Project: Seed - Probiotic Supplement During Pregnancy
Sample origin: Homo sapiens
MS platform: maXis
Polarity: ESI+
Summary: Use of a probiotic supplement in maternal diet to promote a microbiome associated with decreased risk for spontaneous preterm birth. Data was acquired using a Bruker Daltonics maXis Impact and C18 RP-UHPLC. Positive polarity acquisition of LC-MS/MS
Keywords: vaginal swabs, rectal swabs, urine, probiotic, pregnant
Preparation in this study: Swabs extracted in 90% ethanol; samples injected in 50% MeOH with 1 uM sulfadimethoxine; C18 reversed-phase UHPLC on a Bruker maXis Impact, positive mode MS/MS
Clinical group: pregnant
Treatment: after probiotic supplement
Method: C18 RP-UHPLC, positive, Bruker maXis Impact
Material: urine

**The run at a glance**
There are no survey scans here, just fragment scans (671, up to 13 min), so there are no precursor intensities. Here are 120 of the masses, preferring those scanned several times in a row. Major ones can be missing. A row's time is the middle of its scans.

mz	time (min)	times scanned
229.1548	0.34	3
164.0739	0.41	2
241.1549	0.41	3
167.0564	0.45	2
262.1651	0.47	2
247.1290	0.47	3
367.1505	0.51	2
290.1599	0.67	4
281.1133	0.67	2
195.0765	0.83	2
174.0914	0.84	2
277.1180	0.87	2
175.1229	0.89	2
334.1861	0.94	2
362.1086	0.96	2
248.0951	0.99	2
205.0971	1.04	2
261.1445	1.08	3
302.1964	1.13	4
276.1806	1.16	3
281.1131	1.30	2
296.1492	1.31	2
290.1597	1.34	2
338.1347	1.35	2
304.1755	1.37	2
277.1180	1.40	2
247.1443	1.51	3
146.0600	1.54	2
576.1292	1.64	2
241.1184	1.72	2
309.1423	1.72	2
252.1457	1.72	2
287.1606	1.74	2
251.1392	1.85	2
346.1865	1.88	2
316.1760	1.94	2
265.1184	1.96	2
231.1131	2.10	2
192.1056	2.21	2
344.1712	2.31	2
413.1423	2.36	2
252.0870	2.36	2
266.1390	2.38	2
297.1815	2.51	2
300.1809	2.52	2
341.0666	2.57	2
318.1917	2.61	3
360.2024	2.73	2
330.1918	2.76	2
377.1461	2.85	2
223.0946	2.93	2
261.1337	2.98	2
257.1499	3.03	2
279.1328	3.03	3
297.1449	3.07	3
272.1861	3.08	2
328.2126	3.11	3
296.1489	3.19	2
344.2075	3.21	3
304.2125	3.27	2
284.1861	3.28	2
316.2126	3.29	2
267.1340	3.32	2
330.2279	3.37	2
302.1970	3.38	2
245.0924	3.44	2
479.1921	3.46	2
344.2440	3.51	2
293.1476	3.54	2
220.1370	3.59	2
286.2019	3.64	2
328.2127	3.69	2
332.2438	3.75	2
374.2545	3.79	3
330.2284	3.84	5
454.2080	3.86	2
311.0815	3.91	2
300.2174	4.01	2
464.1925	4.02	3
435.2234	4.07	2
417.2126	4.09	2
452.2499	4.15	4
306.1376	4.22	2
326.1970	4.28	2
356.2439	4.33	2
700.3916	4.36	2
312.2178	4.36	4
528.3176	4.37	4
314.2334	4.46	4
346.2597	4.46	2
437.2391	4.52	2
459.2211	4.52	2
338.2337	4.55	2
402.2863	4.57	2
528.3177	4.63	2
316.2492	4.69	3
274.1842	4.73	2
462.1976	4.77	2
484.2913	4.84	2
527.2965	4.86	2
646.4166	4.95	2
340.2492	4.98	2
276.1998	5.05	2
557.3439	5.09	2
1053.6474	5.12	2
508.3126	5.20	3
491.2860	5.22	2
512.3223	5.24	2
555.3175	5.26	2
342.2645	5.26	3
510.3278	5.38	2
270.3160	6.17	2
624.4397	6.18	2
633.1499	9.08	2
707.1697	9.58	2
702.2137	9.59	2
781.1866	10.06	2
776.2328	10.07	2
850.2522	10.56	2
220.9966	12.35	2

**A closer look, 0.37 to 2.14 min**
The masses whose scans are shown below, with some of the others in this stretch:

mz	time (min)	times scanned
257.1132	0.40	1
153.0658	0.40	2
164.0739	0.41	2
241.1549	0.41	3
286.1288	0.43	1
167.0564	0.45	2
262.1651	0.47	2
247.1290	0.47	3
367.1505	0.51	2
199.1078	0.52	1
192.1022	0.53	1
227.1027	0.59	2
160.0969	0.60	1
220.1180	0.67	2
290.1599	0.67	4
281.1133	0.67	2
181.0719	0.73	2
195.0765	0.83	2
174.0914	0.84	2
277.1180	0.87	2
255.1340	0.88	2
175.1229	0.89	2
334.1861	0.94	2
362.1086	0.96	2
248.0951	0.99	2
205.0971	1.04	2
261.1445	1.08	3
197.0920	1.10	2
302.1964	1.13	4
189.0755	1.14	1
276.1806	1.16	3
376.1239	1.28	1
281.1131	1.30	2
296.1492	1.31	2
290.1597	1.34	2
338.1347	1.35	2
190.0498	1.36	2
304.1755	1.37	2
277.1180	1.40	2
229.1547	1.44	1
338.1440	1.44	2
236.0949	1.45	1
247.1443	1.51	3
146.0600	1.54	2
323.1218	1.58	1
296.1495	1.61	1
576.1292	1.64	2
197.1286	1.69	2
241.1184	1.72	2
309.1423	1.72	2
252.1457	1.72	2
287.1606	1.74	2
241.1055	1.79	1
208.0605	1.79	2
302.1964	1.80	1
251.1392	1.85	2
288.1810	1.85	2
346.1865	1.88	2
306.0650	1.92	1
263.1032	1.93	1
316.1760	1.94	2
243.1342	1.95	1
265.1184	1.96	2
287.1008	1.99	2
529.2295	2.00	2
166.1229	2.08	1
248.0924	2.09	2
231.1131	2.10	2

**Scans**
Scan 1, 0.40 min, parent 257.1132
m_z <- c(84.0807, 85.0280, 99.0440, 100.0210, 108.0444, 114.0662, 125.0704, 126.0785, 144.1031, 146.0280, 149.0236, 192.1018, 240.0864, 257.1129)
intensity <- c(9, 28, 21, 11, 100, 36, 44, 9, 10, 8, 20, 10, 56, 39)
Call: C11H17N2O5+; most likely C11H16N2O5 as [M+H]+. No structure assigned.
Structure candidates for C11H16N2O5 [M+H]+, most likely first: 1-(beta-Ribofuranosyl)-1,4-dihydronicotinamide, NC(=O)C1=CN(C2OC(CO)C(O)C2O)C=CC1 (49%) | something else (51%)
Fragment ions: 257.1129 precursor | 240.0864 C11H14NO5+ | 149.0236 C8H5O3+ | 125.0704 C6H9N2O+ | 108.0444 C6H6NO+ | 99.0440 C5H7O2+ | 85.0280 C4H5O2+ | 84.0807 C5H10N+

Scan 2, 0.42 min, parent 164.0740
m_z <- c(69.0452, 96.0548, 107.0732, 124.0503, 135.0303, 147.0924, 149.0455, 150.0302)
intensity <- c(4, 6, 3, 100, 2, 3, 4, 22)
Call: Ion formula probably C6H14NO2S+. This scan alone may not settle the call. Some main peaks are unassigned, so the spectrum may be mixed.

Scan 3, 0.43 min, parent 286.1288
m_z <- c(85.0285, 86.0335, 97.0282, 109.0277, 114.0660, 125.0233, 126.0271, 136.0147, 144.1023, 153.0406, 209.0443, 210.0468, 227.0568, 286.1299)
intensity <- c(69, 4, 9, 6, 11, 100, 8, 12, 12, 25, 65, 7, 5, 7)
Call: C13H20NO6+; most likely C13H19NO6 as [M+H]+. No structure assigned.
Structure candidates for C13H19NO6 [M+H]+, most likely first: 5-hydroxymethyl-2-furoylcarnitine, C[N+](C)(C)CC(CC(=O)[O-])OC(=O)c1ccc(CO)o1 (44%) | C=C(C(=C)C(=O)OC(CC(=O)[O-])C[N+](C)(C)C)C(=O)O (7%) | C[N+](C)(C)CC(O)(CC(=O)[O-])C(=O)c1ccc(CO)o1 (7%) | something else (42%)
Fragment ions: 286.1299 precursor | 209.0443 C10H9O5+ | 144.1023 C7H14NO2+ | 136.0147 C7H4O3+• | 125.0233 C6H5O3+ | 109.0277 C6H5O2+ | 97.0282 C5H5O2+ | 85.0285 C4H5O2+

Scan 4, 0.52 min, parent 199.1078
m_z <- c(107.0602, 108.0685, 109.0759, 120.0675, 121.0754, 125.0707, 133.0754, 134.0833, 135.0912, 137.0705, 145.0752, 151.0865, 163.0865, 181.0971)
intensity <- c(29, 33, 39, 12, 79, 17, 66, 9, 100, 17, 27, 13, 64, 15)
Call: C9H15N2O3+; most likely C9H14N2O3 as [M+H]+. No structure assigned. Likely class: Diazines.
Structure candidates for C9H14N2O3 [M+H]+, most likely first: 2-Methyl-3-(2',3',4'-trihydroxybutyl)pyrazine, Cc1nccnc1CC(O)C(O)CO (36%) | 4-(6-methylpyrazin-2-yl)butane-1,2,3-triol, Cc1cncc(CC(O)C(O)CO)n1 (17%) | something else (47%)
Fragment ions: 181.0971 C9H13N2O2+ | 163.0865 C9H11N2O+ | 151.0865 C8H11N2O+ | 145.0752 C9H9N2+ | 137.0705 C7H9N2O+ | 135.0912 C8H11N2+ | 133.0754 C8H9N2+ | 125.0707 C6H9N2O+ | 121.0754 C7H9N2+ | 120.0675 C7H8N2+• | 109.0759 C6H9N2+ | 108.0685 C6H8N2+• | 107.0602 C6H7N2+

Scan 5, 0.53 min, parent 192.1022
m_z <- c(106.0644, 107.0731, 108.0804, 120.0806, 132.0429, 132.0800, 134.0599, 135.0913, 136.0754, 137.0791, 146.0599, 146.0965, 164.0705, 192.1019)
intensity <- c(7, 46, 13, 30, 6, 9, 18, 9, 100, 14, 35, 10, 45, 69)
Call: Ion formula C11H14NO2+; adduct and structure open.
Fragment ions: 192.1019 precursor | 164.0705 C9H10NO2+ | 146.0965 C10H12N+ | 146.0599 C9H8NO+ | 136.0754 C8H10NO+ | 134.0599 C8H8NO+ | 132.0800 C9H10N+ | 120.0806 C8H10N+ | 108.0804 C7H10N+ | 107.0731 C7H9N+• | 106.0644 C7H8N+

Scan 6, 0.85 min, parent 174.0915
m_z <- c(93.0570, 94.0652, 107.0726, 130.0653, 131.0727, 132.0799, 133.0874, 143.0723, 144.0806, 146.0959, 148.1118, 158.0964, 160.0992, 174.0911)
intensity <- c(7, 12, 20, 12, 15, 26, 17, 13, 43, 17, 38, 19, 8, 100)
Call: C11H12NO+; most likely C11H11NO as [M+H]+. No structure assigned.
Fragment ions: 174.0911 precursor | 146.0959 C10H12N+ | 144.0806 C10H10N+ | 143.0723 C10H9N+• | 132.0799 C9H10N+ | 131.0727 C9H9N+• | 130.0653 C9H8N+ | 107.0726 C7H9N+• | 94.0652 C6H8N+ | 93.0570 C6H7N+•

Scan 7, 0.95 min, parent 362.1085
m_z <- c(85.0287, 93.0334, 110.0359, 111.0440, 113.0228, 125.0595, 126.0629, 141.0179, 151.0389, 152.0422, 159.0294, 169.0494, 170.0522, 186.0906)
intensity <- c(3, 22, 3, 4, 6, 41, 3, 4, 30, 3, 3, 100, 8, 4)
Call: [M+NH4]+ of C14H16O10; a weak lead is Vanillic acid 4-O-glucuronide, COc1cc(C(=O)O)ccc1OC1OC(C(=O)O)C(O)C(O)C1O or something close to it.
Structure candidates for C14H16O10 [M+NH4]+, most likely first: Vanillic acid 4-O-glucuronide, COc1cc(C(=O)O)ccc1OC1OC(C(=O)O)C(O)C(O)C1O (9%) | Vanillic acid glucuronide, COc1cc(C(=O)OC2OC(C(=O)O)C(O)C(O)C2O)ccc1O (8%) | Isovanillic acid glucuronide, COc1ccc(C(=O)OC2OC(C(=O)O)C(O)C(O)C2O)cc1O (3%) | something else (80%)
Fragment ions: 169.0494 C8H9O4+ | 151.0389 C8H7O3+ | 141.0179 C6H5O4+ | 125.0595 C7H9O2+ | 113.0228 C5H5O3+ | 93.0334 C6H5O+

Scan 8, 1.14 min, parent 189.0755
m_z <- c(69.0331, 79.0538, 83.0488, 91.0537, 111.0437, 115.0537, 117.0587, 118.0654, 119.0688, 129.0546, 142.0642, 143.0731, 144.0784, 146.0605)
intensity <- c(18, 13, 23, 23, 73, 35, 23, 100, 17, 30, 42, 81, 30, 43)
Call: Ion formula probably C8H13O5+. Another ion of the same compound would help confirm this.

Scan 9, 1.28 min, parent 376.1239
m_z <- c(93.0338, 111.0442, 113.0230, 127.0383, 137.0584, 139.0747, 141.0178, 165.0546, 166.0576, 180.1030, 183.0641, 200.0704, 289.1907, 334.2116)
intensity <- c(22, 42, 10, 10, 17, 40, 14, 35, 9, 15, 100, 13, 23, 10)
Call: C15H22NO10+; most likely C15H18O10 as [M+NH4]+. No structure assigned. Likely class: Organooxygen compounds.
Structure candidates for C15H18O10 [M+NH4]+, most likely first: CC(C(=O)O)c1ccc(O)cc1OC1OC(C(=O)O)C(O)C(O)C1O (15%) | COc1cc(CC(=O)OC2OC(C(=O)O)C(O)C(O)C2O)ccc1O (3%) | something else (82%)
Fragment ions: 200.0704 C12H10NO2+ | 165.0546 C9H9O3+ | 141.0178 C6H5O4+ | 139.0747 C8H11O2+ | 127.0383 C6H7O3+ | 113.0230 C5H5O3+ | 111.0442 C6H7O2+ | 93.0338 C6H5O+

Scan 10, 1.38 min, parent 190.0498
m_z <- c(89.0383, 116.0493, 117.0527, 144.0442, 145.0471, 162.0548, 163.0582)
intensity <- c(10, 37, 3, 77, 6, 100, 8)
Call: Level 2: Kynurenic acid | C10H7NO3 | [M+H]+ | O=c1cc(C(=O)O)[nH]c2ccccc12 Could also be 1-oxo-1,2-dihydroisoquinoline-3-carboxylic acid (O=C(O)c1cc2ccccc2c(=O)[nH]1).
Fragment ions: 162.0548 C9H8NO2+ | 144.0442 C9H6NO+ | 116.0493 C8H6N+ | 89.0383 C7H5+

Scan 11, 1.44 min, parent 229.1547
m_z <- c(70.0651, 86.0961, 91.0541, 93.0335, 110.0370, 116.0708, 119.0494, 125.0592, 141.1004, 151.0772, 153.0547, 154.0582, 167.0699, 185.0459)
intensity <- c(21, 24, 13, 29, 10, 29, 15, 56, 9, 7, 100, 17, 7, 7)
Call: C11H21N2O3+; most likely C11H20N2O3 as [M+H]+. No structure assigned. Likely class: Carboxylic acids and derivatives. This scan alone may not settle the call.
Fragment ions: 125.0592 C7H9O2+ | 119.0494 C8H7O+ | 116.0708 C5H10NO2+ | 110.0370 C6H6O2+• | 93.0335 C6H5O+ | 91.0541 C7H7+ | 86.0961 C5H12N+ | 70.0651 C4H8N+

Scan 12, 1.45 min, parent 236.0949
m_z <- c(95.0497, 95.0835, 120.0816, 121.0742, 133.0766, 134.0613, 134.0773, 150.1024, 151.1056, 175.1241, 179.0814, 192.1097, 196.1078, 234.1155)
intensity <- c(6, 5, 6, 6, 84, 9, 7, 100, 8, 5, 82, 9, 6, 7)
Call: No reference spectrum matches. No confident formula. Small ions: 150.1024 C8H12N3+, 133.0766 C8H9N2+.

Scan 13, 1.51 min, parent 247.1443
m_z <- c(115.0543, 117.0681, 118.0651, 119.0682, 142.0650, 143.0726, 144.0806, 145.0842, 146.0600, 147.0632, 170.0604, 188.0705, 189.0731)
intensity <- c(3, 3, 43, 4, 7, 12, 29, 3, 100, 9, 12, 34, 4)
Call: Ion formula C14H19N2O2+; adduct and structure open.
Fragment ions: 188.0705 C11H10NO2+ | 170.0604 C11H8NO+ | 146.0600 C9H8NO+ | 144.0806 C10H10N+ | 143.0726 C10H9N+• | 142.0650 C10H8N+ | 118.0651 C8H8N+

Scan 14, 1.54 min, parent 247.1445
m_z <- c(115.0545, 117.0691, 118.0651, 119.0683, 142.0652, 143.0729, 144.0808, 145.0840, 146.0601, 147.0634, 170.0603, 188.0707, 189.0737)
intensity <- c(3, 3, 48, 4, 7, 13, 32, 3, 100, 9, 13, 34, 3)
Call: Ion formula C14H19N2O2+; adduct and structure open. Likely class: Carboxylic acids and derivatives.
Fragment ions: 188.0707 C11H10NO2+ | 170.0603 C11H8NO+ | 146.0601 C9H8NO+ | 144.0808 C10H10N+ | 143.0729 C10H9N+• | 142.0652 C10H8N+ | 118.0651 C8H8N+

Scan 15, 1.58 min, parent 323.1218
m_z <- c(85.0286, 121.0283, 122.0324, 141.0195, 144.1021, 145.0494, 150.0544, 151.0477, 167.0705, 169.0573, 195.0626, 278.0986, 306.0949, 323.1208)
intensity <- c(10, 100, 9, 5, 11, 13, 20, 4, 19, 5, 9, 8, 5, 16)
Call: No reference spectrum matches. Formula candidates: C13H20N2NaO6+ 0.11. Small ions: 144.1021 C7H14NO2+, 85.0286 C4H5O2+.

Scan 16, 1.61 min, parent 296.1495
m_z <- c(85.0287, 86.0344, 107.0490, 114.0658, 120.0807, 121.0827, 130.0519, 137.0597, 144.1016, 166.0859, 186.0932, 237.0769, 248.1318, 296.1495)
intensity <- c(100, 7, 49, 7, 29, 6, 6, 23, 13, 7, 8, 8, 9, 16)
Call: Ion formula C15H22NO5+; adduct and structure open.
Structure candidates for C15H21NO5 [M+H]+, most likely first: 4-hydroxyphenylacetoylcarnitine, C[N+](C)(C)CC(CC(=O)[O-])OC(=O)Cc1ccc(O)cc1 (18%) | something else (82%)
Fragment ions: 296.1495 precursor | 166.0859 C9H12NO2+ | 144.1016 C7H14NO2+ | 137.0597 C8H9O2+ | 120.0807 C8H10N+ | 107.0490 C7H7O+ | 85.0287 C4H5O2+

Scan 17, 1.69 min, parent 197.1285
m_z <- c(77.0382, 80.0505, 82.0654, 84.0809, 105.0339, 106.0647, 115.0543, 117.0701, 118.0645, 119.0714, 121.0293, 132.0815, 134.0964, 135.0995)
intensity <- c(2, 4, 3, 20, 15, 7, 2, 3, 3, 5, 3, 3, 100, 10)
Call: Ion formula C10H17N2O2+; adduct and structure open. Likely class: Carboxylic acids and derivatives.
Fragment ions: 134.0964 C9H12N+ | 106.0647 C7H8N+ | 105.0339 C7H5O+ | 84.0809 C5H10N+

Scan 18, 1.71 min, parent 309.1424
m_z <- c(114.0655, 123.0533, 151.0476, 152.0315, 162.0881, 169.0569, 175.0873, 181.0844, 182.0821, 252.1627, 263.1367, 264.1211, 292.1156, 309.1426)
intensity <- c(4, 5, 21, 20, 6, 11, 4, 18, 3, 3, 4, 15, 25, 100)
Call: C13H22N2NaO5+; most likely C13H22N2O5 as [M+Na]+. No structure assigned. Likely class: Carboxylic acids and derivatives.
Structure candidates for C13H22N2O5 [M+Na]+, most likely first: CC(=O)CCCCCC(=O)NC(CCC(N)=O)C(=O)O (in silico) (11%) | NC(=O)CCC(NC(=O)CCCCCCC=O)C(=O)O (in silico) (4%) | something else (85%)
Fragment ions: 309.1426 precursor | 292.1156 C13H19NNaO5+ | 264.1211 C12H19NNaO4+ | 263.1367 C12H20N2NaO3+ | 182.0821 C9H12NO3+ | 181.0844 C8H14NaO3+ | 175.0873 C10H11N2O+ | 162.0881 C8H13NNaO+ | 152.0315 C5H7NNaO3+ | 151.0476 C5H8N2NaO2+ | 123.0533 C4H8N2NaO+

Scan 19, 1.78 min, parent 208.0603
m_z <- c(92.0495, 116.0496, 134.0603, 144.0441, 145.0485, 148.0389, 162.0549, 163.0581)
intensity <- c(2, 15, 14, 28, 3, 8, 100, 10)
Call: C10H10NO4+; most likely C10H9NO4 as [M+H]+. No structure assigned. Likely class: Indoles and derivatives.
Structure candidates for C10H9NO4 [M+H]+, most likely first: 2-(7-hydroxy-2-oxo-1,3-dihydroindol-3-yl)acetic acid, O=C(O)CC1C(=O)Nc2c(O)cccc21 (14%) | 2-(6-hydroxy-2-oxo-1,3-dihydroindol-3-yl)acetic acid, O=C(O)CC1C(=O)Nc2cc(O)ccc21 (5%) | 2-(5-hydroxy-2-oxo-1,3-dihydroindol-3-yl)acetic acid, O=C(O)CC1C(=O)Nc2ccc(O)cc21 (in silico) (3%) | something else (78%)
Fragment ions: 162.0549 C9H8NO2+ | 148.0389 C8H6NO2+ | 144.0441 C9H6NO+ | 134.0603 C8H8NO+ | 116.0496 C8H6N+

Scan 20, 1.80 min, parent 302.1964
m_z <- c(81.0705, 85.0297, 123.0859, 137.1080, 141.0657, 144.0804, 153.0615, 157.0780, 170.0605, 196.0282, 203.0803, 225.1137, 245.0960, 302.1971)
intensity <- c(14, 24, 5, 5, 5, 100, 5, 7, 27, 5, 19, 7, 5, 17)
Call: C15H28NO5+; most likely C15H27NO5 as [M+H]+. No structure assigned. Likely class: Fatty Acyls. This scan alone may not settle the call.
Fragment ions: 302.1971 precursor | 144.0804 C10H10N+ | 81.0705 C6H9+

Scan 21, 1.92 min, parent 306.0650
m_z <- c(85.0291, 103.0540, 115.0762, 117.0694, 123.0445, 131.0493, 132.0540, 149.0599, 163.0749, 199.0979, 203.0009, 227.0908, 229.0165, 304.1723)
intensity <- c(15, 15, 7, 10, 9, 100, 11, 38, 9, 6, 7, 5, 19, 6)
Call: Ion formula probably C11H16NO7S+.
Structure candidates for C11H12O7S [M+NH4]+, most likely first: O=C1CCC(Cc2ccc(O)c(OS(=O)(=O)O)c2)O1 (7%) | O=C1CCC(Cc2ccc(OS(=O)(=O)O)c(O)c2)O1 (4%) | something else (89%)
Fragment ions: 229.0165 C9H9O5S+ | 227.0908 C11H15O5+ | 203.0009 C7H7O5S+ | 163.0749 C10H11O2+ | 149.0599 C9H9O2+ | 131.0493 C9H7O+ | 123.0445 C7H7O2+ | 117.0694 C9H9+ | 115.0762 C6H11O2+ | 103.0540 C8H7+ | 85.0291 C4H5O2+

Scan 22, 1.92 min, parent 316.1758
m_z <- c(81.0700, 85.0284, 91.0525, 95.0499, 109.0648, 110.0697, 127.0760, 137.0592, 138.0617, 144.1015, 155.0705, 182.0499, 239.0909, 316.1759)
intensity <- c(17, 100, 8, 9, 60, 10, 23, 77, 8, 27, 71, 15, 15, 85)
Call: [M+H]+ of CAR 8:2;O2, C15H25NO6 (rule-based lipid annotation).
Fragment ions: 316.1759 precursor | 239.0909 C12H15O5+ | 155.0705 C8H11O3+ | 144.1015 C7H14NO2+ | 137.0592 C8H9O2+ | 127.0760 C7H11O2+ | 109.0648 C7H9O+ | 95.0499 C6H7O+ | 85.0284 C4H5O2+ | 81.0700 C6H9+

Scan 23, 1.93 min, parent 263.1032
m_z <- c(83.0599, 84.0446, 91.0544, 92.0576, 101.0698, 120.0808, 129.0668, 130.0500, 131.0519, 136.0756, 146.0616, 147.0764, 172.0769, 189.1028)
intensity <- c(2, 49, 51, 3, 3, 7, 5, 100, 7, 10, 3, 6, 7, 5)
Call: Ion formula C13H15N2O4+; adduct and structure open. Likely class: Carboxylic acids and derivatives.
Fragment ions: 189.1028 C11H13N2O+ | 147.0764 C5H11N2O3+ | 136.0756 C8H10NO+ | 130.0500 C5H8NO3+ | 129.0668 C5H9N2O2+ | 120.0808 C8H10N+ | 91.0544 C7H7+ | 84.0446 C4H6NO+

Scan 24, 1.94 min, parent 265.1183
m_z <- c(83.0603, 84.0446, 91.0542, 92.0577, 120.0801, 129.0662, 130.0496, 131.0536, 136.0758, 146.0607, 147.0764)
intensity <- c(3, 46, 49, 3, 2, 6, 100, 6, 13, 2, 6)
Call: [M+H]+, C13H16N2O4, NC(=O)CCC(NC(=O)Cc1ccccc1)C(=O)O, Phenylacetylglutamine [level 2]. Compound class: Organic acids and derivatives / Carboxylic acids and derivatives.
Fragment ions: 147.0764 C5H11N2O3+ | 136.0758 C8H10NO+ | 130.0496 C5H8NO3+ | 129.0662 C5H9N2O2+ | 91.0542 C7H7+ benzyl/tropylium | 84.0446 C4H6NO+ | 83.0603 C4H7N2+

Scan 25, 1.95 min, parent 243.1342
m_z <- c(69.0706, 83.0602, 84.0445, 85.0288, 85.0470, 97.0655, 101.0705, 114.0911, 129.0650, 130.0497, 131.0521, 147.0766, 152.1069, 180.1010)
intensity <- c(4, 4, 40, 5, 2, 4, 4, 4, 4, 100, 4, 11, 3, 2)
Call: C11H19N2O4+; most likely C11H18N2O4 as [M+H]+. No structure assigned. Likely class: Carboxylic acids and derivatives.
Structure candidates for C11H18N2O4 [M+H]+, most likely first: 5-amino-2-(hex-2-enoylamino)-5-oxopentanoic acid, CCCC=CC(=O)NC(CCC(N)=O)C(=O)O (in silico) (19%) | something else (81%)
Fragment ions: 147.0766 C5H11N2O3+ | 130.0497 C5H8NO3+ | 129.0650 C5H9N2O2+ | 114.0911 C6H12NO+ | 85.0288 C4H5O2+ | 84.0445 C4H6NO+

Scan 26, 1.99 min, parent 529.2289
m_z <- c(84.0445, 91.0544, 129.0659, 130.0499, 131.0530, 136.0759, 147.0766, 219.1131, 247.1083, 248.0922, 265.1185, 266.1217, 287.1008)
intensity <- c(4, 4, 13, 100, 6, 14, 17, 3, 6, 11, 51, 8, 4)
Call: Appears at about the same time as scan 24, and together they fit one molecule, C13H16N2O4, as [M+H]+ there and [2M+H]+ here. That would make the ion C26H33N4O8+.
Fragment ions: 265.1185 C13H17N2O4+ | 248.0922 C13H14NO4+ | 247.1083 C13H15N2O3+ | 147.0766 C5H11N2O3+ | 136.0759 C8H10NO+ | 130.0499 C5H8NO3+ | 129.0659 C5H9N2O2+

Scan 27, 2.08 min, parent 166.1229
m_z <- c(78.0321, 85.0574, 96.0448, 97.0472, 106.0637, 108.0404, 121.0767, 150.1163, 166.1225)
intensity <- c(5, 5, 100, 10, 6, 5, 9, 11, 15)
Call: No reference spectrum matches. Formula candidates: C10H16NO+ 0.42. Small ions: 121.0767 C7H9N2+, 96.0448 C5H6NO+.

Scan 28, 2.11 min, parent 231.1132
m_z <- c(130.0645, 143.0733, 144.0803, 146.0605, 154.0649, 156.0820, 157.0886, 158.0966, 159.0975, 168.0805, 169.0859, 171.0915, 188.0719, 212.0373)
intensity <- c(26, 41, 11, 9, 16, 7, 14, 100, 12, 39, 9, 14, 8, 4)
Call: Neutral formula C13H14N2O2 ([M+H]+); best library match Tetrahydroharman-3-carboxylic acid, SMILES CC1NC(C(=O)O)Cc2c1[nH]c1ccccc21. Stereochemistry is not determined. Class: Harmala alkaloids.
Fragment ions: 168.0805 C12H10N+ | 158.0966 C11H12N+ | 157.0886 C11H11N+• | 154.0649 C11H8N+ | 146.0605 C9H8NO+ | 144.0803 C10H10N+ | 143.0733 C10H9N+• | 130.0645 C9H8N+ indolylmethyl (quinolinium)

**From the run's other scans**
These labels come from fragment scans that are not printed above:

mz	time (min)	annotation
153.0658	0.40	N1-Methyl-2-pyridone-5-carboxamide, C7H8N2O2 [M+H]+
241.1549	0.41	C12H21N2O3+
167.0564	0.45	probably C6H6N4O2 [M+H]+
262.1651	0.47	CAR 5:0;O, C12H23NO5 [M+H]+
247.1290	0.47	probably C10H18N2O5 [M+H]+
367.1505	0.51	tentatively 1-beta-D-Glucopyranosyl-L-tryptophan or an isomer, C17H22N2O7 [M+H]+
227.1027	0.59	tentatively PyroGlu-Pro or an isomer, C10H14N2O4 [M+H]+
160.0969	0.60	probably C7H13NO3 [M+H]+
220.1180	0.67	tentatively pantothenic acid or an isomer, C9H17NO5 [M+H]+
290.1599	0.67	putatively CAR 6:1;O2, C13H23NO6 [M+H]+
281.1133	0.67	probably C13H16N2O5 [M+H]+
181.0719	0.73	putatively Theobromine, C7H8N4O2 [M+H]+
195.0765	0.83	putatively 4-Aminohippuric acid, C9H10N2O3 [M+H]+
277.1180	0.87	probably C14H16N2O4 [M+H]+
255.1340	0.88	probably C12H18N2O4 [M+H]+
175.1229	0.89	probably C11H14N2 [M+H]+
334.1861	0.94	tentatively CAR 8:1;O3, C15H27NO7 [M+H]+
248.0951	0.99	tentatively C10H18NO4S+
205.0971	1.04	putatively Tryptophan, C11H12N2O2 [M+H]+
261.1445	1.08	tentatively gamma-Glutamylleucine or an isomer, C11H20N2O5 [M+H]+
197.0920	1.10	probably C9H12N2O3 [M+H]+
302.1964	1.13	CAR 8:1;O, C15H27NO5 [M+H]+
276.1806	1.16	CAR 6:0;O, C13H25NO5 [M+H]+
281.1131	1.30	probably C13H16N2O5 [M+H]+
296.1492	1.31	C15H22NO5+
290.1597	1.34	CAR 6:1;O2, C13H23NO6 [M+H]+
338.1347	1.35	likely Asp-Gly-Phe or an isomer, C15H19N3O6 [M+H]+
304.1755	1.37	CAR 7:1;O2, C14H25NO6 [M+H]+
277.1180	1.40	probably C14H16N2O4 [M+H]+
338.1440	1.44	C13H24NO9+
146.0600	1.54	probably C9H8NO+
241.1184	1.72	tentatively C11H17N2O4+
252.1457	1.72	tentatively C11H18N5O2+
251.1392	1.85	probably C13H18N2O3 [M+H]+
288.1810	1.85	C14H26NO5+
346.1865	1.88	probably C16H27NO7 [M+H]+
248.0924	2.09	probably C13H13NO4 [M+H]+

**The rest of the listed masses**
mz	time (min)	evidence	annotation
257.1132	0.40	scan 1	probably C11H16N2O5 [M+H]+
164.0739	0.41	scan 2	tentatively C6H14NO2S+ (the spectrum may be mixed)
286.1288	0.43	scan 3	probably C13H19NO6 [M+H]+
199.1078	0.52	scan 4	probably C9H14N2O3 [M+H]+
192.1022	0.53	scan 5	C11H14NO2+
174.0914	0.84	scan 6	probably C11H11NO [M+H]+
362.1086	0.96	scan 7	tentatively Vanillic acid 4-O-glucuronide or an isomer, C14H16O10 [M+NH4]+
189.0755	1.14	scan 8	tentatively C8H13O5+
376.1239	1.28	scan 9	probably C15H18O10 [M+NH4]+
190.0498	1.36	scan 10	putatively Kynurenic acid or an isomer, C10H7NO3 [M+H]+
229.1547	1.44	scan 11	probably C11H20N2O3 [M+H]+
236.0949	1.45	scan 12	no label
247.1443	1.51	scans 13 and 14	C14H19N2O2+
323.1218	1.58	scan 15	no label
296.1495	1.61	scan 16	C15H22NO5+
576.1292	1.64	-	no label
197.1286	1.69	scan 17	C10H17N2O2+
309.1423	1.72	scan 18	probably C13H22N2O5 [M+Na]+
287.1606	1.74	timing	probably [M+H]+ of the molecule that gives 309.1423 (C13H22N2O5)
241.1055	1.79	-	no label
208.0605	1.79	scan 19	probably C10H9NO4 [M+H]+
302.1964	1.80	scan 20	probably C15H27NO5 [M+H]+
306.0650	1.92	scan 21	tentatively C11H16NO7S+
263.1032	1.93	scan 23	C13H15N2O4+
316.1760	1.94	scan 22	CAR 8:2;O2, C15H25NO6 [M+H]+
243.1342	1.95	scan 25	probably C11H18N2O4 [M+H]+
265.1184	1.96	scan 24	putatively Phenylacetylglutamine, C13H16N2O4 [M+H]+
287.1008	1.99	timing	probably [M+Na]+ of the molecule that gives 265.1184 (putatively Phenylacetylglutamine)
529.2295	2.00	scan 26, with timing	probably [2M+H]+ of the molecule that gives 265.1184 (putatively Phenylacetylglutamine)
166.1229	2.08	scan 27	no label
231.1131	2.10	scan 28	putatively Tetrahydroharman-3-carboxylic acid, C13H14N2O2 [M+H]+

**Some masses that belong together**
- At 1.72 min, 2 masses probably come from one molecule, C13H22N2O5: 309.1423 [M+Na]+ and 287.1606 [M+H]+.
- At 1.96 min, 3 masses probably come from one molecule, putatively Phenylacetylglutamine (C13H16N2O4): 265.1184 [M+H]+, 287.1008 [M+Na]+ and 529.2295 [2M+H]+.